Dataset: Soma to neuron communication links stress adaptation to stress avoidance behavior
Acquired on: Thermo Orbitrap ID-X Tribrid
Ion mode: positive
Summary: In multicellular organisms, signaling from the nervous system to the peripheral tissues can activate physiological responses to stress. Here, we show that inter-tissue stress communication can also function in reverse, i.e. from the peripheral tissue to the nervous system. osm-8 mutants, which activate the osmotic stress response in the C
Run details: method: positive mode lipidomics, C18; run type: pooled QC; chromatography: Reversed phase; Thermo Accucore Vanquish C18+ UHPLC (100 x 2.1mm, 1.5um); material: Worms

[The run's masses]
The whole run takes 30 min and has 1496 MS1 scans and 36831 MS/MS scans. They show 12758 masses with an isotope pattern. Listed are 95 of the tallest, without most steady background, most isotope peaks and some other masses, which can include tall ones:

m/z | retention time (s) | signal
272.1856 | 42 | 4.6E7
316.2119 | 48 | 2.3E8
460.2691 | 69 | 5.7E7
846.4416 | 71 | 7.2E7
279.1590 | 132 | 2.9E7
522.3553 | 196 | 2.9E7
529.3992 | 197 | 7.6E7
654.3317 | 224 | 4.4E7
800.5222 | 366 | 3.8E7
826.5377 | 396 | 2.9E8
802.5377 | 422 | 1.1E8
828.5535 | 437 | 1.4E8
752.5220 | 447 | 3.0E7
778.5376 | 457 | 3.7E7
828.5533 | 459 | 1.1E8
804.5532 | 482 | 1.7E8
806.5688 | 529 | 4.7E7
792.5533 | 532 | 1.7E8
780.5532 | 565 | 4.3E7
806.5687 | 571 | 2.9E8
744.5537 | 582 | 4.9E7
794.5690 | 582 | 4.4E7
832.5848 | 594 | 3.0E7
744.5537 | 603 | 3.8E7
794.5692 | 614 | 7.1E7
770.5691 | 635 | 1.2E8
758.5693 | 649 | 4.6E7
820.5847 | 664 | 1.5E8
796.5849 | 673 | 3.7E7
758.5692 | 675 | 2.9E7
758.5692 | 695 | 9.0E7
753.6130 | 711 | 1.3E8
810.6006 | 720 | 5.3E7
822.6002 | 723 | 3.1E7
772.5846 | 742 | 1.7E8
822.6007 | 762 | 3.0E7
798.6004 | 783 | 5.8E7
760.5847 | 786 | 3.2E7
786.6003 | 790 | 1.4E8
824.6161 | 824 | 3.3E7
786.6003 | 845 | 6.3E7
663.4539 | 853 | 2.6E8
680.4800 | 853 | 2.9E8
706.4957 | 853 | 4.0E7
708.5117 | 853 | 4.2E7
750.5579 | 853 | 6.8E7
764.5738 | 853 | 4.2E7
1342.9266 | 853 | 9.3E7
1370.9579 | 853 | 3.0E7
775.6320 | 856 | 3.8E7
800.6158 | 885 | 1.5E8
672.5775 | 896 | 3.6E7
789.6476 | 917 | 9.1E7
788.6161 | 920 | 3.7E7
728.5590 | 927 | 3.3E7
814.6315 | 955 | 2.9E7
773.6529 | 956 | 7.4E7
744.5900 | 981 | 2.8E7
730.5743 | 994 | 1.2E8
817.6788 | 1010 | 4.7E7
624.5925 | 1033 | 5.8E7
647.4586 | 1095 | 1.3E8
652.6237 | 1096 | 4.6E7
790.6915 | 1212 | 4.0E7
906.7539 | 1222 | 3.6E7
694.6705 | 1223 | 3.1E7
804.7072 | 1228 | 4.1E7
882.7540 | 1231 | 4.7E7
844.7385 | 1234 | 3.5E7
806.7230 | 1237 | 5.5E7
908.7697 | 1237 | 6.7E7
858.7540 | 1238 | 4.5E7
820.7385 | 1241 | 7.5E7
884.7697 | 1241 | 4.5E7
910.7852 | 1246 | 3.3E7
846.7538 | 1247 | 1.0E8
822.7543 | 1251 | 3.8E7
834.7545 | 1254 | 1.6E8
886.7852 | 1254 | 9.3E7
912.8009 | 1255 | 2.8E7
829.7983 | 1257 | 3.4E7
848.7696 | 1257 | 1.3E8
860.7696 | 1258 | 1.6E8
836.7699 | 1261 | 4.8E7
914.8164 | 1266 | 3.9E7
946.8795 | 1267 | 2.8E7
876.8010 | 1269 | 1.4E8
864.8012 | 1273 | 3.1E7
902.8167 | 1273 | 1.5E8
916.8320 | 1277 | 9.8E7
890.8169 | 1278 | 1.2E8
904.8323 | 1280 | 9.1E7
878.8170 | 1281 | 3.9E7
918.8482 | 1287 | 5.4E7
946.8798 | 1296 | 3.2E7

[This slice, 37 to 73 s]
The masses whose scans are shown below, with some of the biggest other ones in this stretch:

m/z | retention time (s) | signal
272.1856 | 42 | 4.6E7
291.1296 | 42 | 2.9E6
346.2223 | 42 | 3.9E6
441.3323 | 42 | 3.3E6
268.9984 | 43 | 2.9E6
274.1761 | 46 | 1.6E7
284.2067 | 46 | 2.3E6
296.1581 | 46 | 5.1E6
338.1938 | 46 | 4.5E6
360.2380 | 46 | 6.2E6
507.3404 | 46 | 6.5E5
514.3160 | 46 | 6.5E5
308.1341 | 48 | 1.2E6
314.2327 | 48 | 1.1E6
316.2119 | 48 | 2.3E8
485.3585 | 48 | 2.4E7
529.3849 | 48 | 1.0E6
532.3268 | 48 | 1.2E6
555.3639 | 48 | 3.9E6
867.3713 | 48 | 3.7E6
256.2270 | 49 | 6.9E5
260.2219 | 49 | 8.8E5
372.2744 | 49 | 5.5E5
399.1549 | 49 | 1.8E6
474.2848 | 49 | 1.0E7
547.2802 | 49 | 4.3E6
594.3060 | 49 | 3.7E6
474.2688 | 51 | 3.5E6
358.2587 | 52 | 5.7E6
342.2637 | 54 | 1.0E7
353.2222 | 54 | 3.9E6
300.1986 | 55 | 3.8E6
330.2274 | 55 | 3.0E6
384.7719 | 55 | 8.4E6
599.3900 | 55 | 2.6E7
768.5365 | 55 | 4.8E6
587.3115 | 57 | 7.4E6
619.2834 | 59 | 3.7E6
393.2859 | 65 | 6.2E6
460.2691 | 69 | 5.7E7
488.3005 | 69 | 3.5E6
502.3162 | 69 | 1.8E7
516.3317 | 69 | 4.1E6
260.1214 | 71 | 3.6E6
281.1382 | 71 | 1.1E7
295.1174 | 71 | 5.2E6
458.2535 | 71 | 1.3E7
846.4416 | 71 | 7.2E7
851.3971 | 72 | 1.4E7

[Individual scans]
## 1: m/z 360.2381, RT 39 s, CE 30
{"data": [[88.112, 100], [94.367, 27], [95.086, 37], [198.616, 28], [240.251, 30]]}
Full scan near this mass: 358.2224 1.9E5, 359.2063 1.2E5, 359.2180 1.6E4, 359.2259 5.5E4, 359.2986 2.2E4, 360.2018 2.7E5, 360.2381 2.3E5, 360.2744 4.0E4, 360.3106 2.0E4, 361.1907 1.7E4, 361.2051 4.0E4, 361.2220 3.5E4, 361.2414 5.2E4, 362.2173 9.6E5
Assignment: Best ion formula, uncertain: C18H34NO6+. Estimated probability 0.52. The spectrum may be mixed.
Peak assignments:
  88.112 = C5H14N+
  95.086 = C7H11+

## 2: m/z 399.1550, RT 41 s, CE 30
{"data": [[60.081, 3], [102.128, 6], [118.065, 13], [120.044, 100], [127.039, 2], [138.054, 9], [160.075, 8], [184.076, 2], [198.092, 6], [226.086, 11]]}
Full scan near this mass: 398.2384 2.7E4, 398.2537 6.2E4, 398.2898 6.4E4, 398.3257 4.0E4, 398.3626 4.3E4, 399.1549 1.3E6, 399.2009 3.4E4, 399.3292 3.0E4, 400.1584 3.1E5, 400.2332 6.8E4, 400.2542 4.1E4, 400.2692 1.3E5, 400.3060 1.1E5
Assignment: [M+H]+ of C21H22N2O6; best candidate, uncertain: Nc1ccccc1C(=O)OCC1OC(n2ccc3ccccc32)C(O)C(O)C1O. Estimated probability 0.66.
Candidates for C21H22N2O6 [M+H]+, with the chance of each:
  66% Nc1ccccc1C(=O)OCC1OC(n2ccc3ccccc32)C(O)C(O)C1O
  34% something else
Peak assignments:
  118.065 = C8H8N+
  120.044 = C7H6NO+
  138.054 = C7H8NO2+
  160.075 = C10H10NO+
  198.092 = C13H12NO+
  226.086 = C14H12NO2+

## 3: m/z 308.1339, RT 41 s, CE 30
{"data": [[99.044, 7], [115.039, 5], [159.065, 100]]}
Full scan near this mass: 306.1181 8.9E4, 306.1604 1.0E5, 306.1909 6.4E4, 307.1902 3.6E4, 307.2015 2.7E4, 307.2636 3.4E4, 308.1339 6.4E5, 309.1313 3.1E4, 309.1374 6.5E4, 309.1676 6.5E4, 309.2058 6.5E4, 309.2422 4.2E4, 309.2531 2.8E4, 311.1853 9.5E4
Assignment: Composition C12H22NO8+; not identified further. Estimated probability 0.99.
Peak assignments:
  99.044 = C5H7O2+
  115.039 = C5H7O3+
  159.065 = C7H11O4+

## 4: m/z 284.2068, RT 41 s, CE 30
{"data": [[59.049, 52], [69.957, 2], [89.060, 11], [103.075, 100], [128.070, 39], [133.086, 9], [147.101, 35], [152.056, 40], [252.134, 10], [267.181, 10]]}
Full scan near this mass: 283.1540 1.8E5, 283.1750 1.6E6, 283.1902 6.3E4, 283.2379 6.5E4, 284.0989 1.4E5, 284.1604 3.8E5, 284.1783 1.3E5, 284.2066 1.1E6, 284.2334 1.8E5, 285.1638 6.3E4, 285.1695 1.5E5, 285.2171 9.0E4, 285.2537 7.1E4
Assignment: Composition C12H30NO6+; not identified further. Estimated probability 1.00. Class: Organooxygen compounds.
Peak assignments:
  59.049 = C3H7O+
  89.060 = C4H9O2+
  103.075 = C5H11O2+
  133.086 = C6H13O3+
  147.101 = C7H15O3+

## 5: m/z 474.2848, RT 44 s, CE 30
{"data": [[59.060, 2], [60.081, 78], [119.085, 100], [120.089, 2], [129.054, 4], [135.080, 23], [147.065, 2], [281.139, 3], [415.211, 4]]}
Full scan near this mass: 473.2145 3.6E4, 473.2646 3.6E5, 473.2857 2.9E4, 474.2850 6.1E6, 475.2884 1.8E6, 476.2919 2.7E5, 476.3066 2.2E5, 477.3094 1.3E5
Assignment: The ion is best explained as C27H40NO6+.
Peak assignments:
  60.081 = C3H10N+
  119.085 = C9H11+
  135.080 = C9H11O+

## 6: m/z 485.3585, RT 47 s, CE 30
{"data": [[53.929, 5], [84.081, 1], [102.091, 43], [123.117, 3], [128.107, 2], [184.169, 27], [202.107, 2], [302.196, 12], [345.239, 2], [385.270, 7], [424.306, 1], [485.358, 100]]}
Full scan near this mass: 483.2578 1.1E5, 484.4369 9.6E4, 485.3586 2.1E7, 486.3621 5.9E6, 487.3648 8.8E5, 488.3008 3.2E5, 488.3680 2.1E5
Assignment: Composition C26H49N2O6+; not identified further. Estimated probability 1.00. Class: Piperidines.
Peak assignments:
  102.091 = C5H12NO+
  123.117 = C9H15+
  128.107 = C7H14NO+
  184.169 = C11H22NO+
  302.196 = C15H28NO5+
  385.270 = C20H37N2O5+
  485.358 = precursor

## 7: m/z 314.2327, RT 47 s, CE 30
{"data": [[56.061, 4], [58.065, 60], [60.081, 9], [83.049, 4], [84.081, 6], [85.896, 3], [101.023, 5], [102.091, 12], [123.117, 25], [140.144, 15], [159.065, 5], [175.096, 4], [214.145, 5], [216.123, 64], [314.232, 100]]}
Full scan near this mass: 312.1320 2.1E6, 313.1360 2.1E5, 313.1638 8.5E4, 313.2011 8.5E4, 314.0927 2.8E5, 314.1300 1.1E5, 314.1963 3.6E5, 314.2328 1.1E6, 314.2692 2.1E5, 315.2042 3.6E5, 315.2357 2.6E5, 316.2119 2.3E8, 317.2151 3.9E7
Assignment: Composition C17H32NO4+; not identified further. Estimated probability 1.00.
Peak assignments:
  58.065 = C3H8N+
  60.081 = C3H10N+
  83.049 = C5H7O+
  84.081 = C5H10N+
  101.023 = C4H5O3+
  102.091 = C5H12NO+
  123.117 = C9H15+
  140.144 = C9H18N+
  159.065 = C7H11O4+
  175.096 = C8H15O4+
  216.123 = C10H18NO4+ loss of C7H14
  314.232 = precursor

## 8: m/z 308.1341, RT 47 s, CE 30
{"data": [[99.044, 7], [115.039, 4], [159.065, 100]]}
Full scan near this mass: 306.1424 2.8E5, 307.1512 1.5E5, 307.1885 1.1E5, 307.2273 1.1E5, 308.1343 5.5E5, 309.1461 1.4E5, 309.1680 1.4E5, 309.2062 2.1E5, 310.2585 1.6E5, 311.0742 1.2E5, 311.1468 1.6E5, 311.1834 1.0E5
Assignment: Ion C12H22NO8+, likely [M+NH4]+ of C12H18O8; structure open. Estimated probability 0.99.
Candidates for C12H18O8 [M+NH4]+, with the chance of each:
  11% 2,3-diacetyloxypropyl 2-acetyloxypropanoate, CC(=O)OCC(COC(=O)C(C)OC(C)=O)OC(C)=O
  8% 2-(3-acetyloxypropanoyloxy)ethyl 3-acetyloxypropanoate, CC(=O)OCCC(=O)OCCOC(=O)CCOC(C)=O
  3% CC(=O)OCC(COC(C)=O)OC(=O)C(C)OC(C)=O (in silico)
  3% 5-(1,3-diacetyloxypropan-2-yloxy)-5-oxopentanoic acid, CC(=O)OCC(COC(C)=O)OC(=O)CCCC(=O)O
  75% something else
Peak assignments:
  99.044 = C5H7O2+
  159.065 = C7H11O4+

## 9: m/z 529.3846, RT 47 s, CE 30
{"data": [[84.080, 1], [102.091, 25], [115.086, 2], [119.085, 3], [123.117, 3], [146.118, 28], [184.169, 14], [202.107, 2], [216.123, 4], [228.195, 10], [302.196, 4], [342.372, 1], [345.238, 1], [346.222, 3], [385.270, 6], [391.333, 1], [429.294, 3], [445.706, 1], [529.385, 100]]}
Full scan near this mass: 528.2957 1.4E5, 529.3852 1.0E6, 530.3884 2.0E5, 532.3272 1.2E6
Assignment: Composition C28H53N2O7+; not identified further. Estimated probability 0.97.
Peak assignments:
  84.080 = C5H10N+
  102.091 = C5H12NO+
  115.086 = C5H11N2O+
  119.085 = C9H11+
  123.117 = C9H15+
  146.118 = C7H16NO2+
  184.169 = C11H22NO+
  202.107 = C9H16NO4+
  216.123 = C10H18NO4+
  228.195 = C13H26NO2+
  302.196 = C15H28NO5+
  342.372 = C22H48NO+
  345.238 = C17H33N2O5+
  346.222 = C17H32NO6+
  385.270 = C20H37N2O5+
  429.294 = C22H41N2O6+
  529.385 = precursor

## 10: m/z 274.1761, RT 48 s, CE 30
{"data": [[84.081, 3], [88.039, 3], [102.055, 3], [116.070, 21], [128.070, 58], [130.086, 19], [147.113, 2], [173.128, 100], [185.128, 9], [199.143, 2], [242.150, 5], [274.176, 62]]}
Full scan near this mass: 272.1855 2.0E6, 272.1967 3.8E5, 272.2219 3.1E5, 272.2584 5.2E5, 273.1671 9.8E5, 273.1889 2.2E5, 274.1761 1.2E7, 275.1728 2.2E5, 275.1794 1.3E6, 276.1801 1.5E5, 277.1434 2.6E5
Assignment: Best ion formula, uncertain: C12H24N3O4+. Estimated probability 0.80.
Peak assignments:
  116.070 = C5H10NO2+
  128.070 = C6H10NO2+
  130.086 = C6H12NO2+
  173.128 = C8H17N2O2+
  185.128 = C9H17N2O2+ loss of C3H7NO2
  242.150 = C11H20N3O3+ loss of CH4O
  274.176 = precursor

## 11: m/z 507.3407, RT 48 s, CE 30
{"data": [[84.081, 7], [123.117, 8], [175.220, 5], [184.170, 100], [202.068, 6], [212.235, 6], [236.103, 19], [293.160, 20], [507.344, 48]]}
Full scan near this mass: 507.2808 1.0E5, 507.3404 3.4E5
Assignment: Ion C26H48N2NaO6+, likely [M+Na]+ of C26H48N2O6; structure open. Another ion of the same compound would help confirm this. Estimated probability 0.92.
Peak assignments:
  84.081 = C5H10N+
  123.117 = C9H15+
  184.170 = C11H22NO+
  202.068 = C6H13NNaO5+
  507.344 = precursor

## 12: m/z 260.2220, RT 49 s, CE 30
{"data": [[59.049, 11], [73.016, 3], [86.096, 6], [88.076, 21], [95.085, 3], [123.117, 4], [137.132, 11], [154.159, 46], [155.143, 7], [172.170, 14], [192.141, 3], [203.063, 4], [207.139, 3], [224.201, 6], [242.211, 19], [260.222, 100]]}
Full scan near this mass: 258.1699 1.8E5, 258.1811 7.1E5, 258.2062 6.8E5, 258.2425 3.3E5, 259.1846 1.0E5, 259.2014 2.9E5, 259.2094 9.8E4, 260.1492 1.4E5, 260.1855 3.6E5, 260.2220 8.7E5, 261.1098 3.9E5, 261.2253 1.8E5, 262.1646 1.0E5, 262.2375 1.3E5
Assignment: Ion C14H30NO3+, likely [M+H]+ of C14H29NO3; structure open. Estimated probability 0.76.
Peak assignments:
  59.049 = C3H7O+
  86.096 = C5H12N+
  88.076 = C4H10NO+
  95.085 = C7H11+
  123.117 = C9H15+
  137.132 = C10H17+
  154.159 = C10H20N+
  155.143 = C10H19O+
  172.170 = C10H22NO+ loss of C4H8O2
  224.201 = C14H26NO+ loss of 2 H2O
  242.211 = C14H28NO2+ loss of H2O
  260.222 = precursor

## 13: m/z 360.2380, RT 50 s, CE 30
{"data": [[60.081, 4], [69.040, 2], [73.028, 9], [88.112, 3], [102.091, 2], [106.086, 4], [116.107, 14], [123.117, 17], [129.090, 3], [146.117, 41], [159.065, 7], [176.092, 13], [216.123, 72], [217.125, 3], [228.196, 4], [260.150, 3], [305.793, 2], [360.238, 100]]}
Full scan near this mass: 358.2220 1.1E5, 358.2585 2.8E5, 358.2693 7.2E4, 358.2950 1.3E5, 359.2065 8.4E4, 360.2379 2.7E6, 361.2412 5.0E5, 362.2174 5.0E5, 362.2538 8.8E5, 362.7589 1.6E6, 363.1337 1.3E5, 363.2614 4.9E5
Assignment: Ion C18H34NO6+, likely [M+H]+ of C18H33NO6; structure open. Estimated probability 0.86.
Candidates for C18H33NO6 [M+H]+, with the chance of each:
  34% COC(=O)CCC(=O)OC1CC(C)(C)N(OCC(C)(C)O)C(C)(C)C1
  11% CC(C)(O)CON1C(C)(C)CC(OC(=O)CCCC(=O)O)CC1(C)C
  55% something else
Peak assignments:
  60.081 = C3H10N+
  73.028 = C3H5O2+
  106.086 = C4H12NO2+
  116.107 = C6H14NO+
  123.117 = C9H15+
  146.117 = C7H16NO2+
  159.065 = C7H11O4+
  176.092 = C7H14NO4+
  216.123 = C10H18NO4+
  228.196 = C13H26NO2+
  360.238 = precursor

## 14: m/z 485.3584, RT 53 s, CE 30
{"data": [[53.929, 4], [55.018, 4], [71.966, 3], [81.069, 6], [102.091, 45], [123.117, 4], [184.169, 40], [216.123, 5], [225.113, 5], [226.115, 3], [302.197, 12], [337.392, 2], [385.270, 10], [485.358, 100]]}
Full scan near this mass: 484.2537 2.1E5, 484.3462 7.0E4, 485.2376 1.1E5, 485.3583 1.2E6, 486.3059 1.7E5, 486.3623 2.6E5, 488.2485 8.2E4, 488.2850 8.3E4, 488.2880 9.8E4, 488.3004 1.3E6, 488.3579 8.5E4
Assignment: Comes out with scan 11, and together they fit one molecule, C26H48N2O6, as [M+Na]+ there and [M+H]+ here. That would make the ion C26H49N2O6+.
Candidates for C26H48N2O6 [M+H]+, with the chance of each:
  49% CC1(C)CC(OC(=O)CCC(=O)OC2CC(C)(C)N(CCO)C(C)(C)C2)CC(C)(C)N1CCO
  5% CCON1C(C)(C)CC(OC(=O)CCC(=O)OC2CC(C)(C)N(OCC)C(C)(C)C2)CC1(C)C
  46% something else
Peak assignments:
  55.018 = C3H3O+
  81.069 = C6H9+
  102.091 = C5H12NO+
  123.117 = C9H15+
  184.169 = C11H22NO+
  216.123 = C10H18NO4+
  385.270 = C20H37N2O5+
  485.358 = precursor

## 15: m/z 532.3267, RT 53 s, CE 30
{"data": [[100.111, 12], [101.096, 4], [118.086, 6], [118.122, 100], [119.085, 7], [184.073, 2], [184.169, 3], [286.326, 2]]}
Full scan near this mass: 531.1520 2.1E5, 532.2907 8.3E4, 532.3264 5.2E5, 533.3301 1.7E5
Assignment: Best ion formula, uncertain: C30H46NO7+. Another ion of the same compound would help confirm this. Estimated probability 0.71.
Peak assignments:
  100.111 = C6H14N+
  101.096 = C6H13O+
  118.086 = C5H12NO2+
  118.122 = C6H16NO+
  119.085 = C9H11+

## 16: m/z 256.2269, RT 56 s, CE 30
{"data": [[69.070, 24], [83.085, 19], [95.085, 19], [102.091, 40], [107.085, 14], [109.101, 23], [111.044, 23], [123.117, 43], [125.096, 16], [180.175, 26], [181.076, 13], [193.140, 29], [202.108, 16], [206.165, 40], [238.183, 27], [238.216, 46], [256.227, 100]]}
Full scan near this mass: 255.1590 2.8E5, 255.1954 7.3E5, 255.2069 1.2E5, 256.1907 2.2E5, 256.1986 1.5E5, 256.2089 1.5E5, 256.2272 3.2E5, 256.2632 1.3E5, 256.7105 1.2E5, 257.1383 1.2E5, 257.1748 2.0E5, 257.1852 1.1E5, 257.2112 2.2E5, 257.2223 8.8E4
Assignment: Composition C15H30NO2+; not identified further. Estimated probability 0.99.
Peak assignments:
  69.070 = C5H9+
  83.085 = C6H11+
  95.085 = C7H11+
  102.091 = C5H12NO+
  107.085 = C8H11+
  109.101 = C8H13+
  111.044 = C6H7O2+
  123.117 = C9H15+
  125.096 = C8H13O+
  180.175 = C12H22N+ loss of C3H8O2
  206.165 = C14H22O+•
  238.216 = C15H28NO+ loss of H2O
  256.227 = precursor

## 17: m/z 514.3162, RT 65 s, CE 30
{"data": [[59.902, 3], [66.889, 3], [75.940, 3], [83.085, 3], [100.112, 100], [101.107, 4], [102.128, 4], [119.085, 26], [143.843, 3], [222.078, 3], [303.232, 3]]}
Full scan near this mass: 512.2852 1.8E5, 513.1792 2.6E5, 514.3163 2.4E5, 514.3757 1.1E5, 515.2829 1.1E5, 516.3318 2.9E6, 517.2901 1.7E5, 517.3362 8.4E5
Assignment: Best ion formula, uncertain: C30H44NO6+. Estimated probability 0.81.
Peak assignments:
  100.112 = C6H14N+
  119.085 = C9H11+

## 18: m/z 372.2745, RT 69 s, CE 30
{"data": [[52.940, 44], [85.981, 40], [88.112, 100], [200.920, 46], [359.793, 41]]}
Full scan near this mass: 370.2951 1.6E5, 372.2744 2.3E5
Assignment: Best ion formula, uncertain: C20H38NO5+. Some main peaks are unassigned, so the spectrum may be mixed.

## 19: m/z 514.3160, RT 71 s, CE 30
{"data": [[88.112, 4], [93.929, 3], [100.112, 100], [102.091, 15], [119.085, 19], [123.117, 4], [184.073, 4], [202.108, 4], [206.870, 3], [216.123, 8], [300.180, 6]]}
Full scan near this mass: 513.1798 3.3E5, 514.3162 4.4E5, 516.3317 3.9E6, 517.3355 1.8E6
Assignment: Best ion formula, uncertain: C30H44NO6+. This scan alone may not settle the call. Estimated probability 0.79.
Peak assignments:
  100.112 = C6H14N+
  102.091 = C5H12NO+
  119.085 = C9H11+
  216.123 = C10H18NO4+
  300.180 = C15H26NO5+

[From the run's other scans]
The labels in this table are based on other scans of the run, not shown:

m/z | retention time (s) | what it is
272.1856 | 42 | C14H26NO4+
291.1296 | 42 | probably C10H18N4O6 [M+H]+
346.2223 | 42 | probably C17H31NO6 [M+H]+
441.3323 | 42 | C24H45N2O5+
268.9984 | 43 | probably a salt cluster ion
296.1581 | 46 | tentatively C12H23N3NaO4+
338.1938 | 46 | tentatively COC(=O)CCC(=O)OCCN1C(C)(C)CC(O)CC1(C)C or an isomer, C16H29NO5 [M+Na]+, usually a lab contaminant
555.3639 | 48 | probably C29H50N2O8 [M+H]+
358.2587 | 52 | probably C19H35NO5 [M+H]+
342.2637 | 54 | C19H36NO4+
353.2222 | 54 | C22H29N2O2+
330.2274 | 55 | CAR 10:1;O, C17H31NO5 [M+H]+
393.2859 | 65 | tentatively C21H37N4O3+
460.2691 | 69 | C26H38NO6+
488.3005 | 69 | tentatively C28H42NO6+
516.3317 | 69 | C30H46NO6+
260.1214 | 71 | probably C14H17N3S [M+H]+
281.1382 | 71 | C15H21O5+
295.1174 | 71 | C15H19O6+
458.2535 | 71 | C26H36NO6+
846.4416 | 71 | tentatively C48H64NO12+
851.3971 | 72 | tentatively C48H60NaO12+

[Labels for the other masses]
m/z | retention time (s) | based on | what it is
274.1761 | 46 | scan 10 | tentatively C12H24N3O4+
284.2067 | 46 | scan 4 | C12H30NO6+
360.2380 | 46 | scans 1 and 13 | probably C18H33NO6 [M+H]+
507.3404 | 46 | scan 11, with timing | probably [M+Na]+ of the molecule that gives 485.3585 (C26H48N2O6)
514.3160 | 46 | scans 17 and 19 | tentatively C30H44NO6+
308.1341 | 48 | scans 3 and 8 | probably C12H18O8 [M+NH4]+
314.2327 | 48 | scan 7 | C17H32NO4+
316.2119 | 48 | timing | probably [M+H]+ of the molecule that gives 338.1938 (tentatively COC(=O)CCC(=O)OCCN1C(C)(C)CC(O)CC1(C)C or an isomer), usually a lab contaminant
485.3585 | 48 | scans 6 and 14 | probably C26H48N2O6 [M+H]+
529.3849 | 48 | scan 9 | C28H53N2O7+
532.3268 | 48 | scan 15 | tentatively C30H46NO7+
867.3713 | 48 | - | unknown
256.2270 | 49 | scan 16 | C15H30NO2+
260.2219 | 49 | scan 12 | probably C14H29NO3 [M+H]+
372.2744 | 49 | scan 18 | tentatively C20H38NO5+ (the spectrum may be mixed)
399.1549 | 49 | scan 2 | tentatively Nc1ccccc1C(=O)OCC1OC(n2ccc3ccccc32)C(O)C(O)C1O, C21H22N2O6 [M+H]+
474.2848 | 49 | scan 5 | C27H40NO6+
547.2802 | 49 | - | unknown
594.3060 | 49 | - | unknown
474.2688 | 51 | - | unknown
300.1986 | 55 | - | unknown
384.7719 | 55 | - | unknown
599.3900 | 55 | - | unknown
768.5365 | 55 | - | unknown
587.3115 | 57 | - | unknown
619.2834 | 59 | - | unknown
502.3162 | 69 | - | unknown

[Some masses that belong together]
- At 46 s, 2 masses probably come from one molecule, tentatively COC(=O)CCC(=O)OCCN1C(C)(C)CC(O)CC1(C)C or an isomer (C16H29NO5), usually a lab contaminant: 338.1938 [M+Na]+ and 316.2119 [M+H]+.
- At 48 s, 2 masses probably come from one molecule, C26H48N2O6: 485.3585 [M+H]+ and 507.3404 [M+Na]+.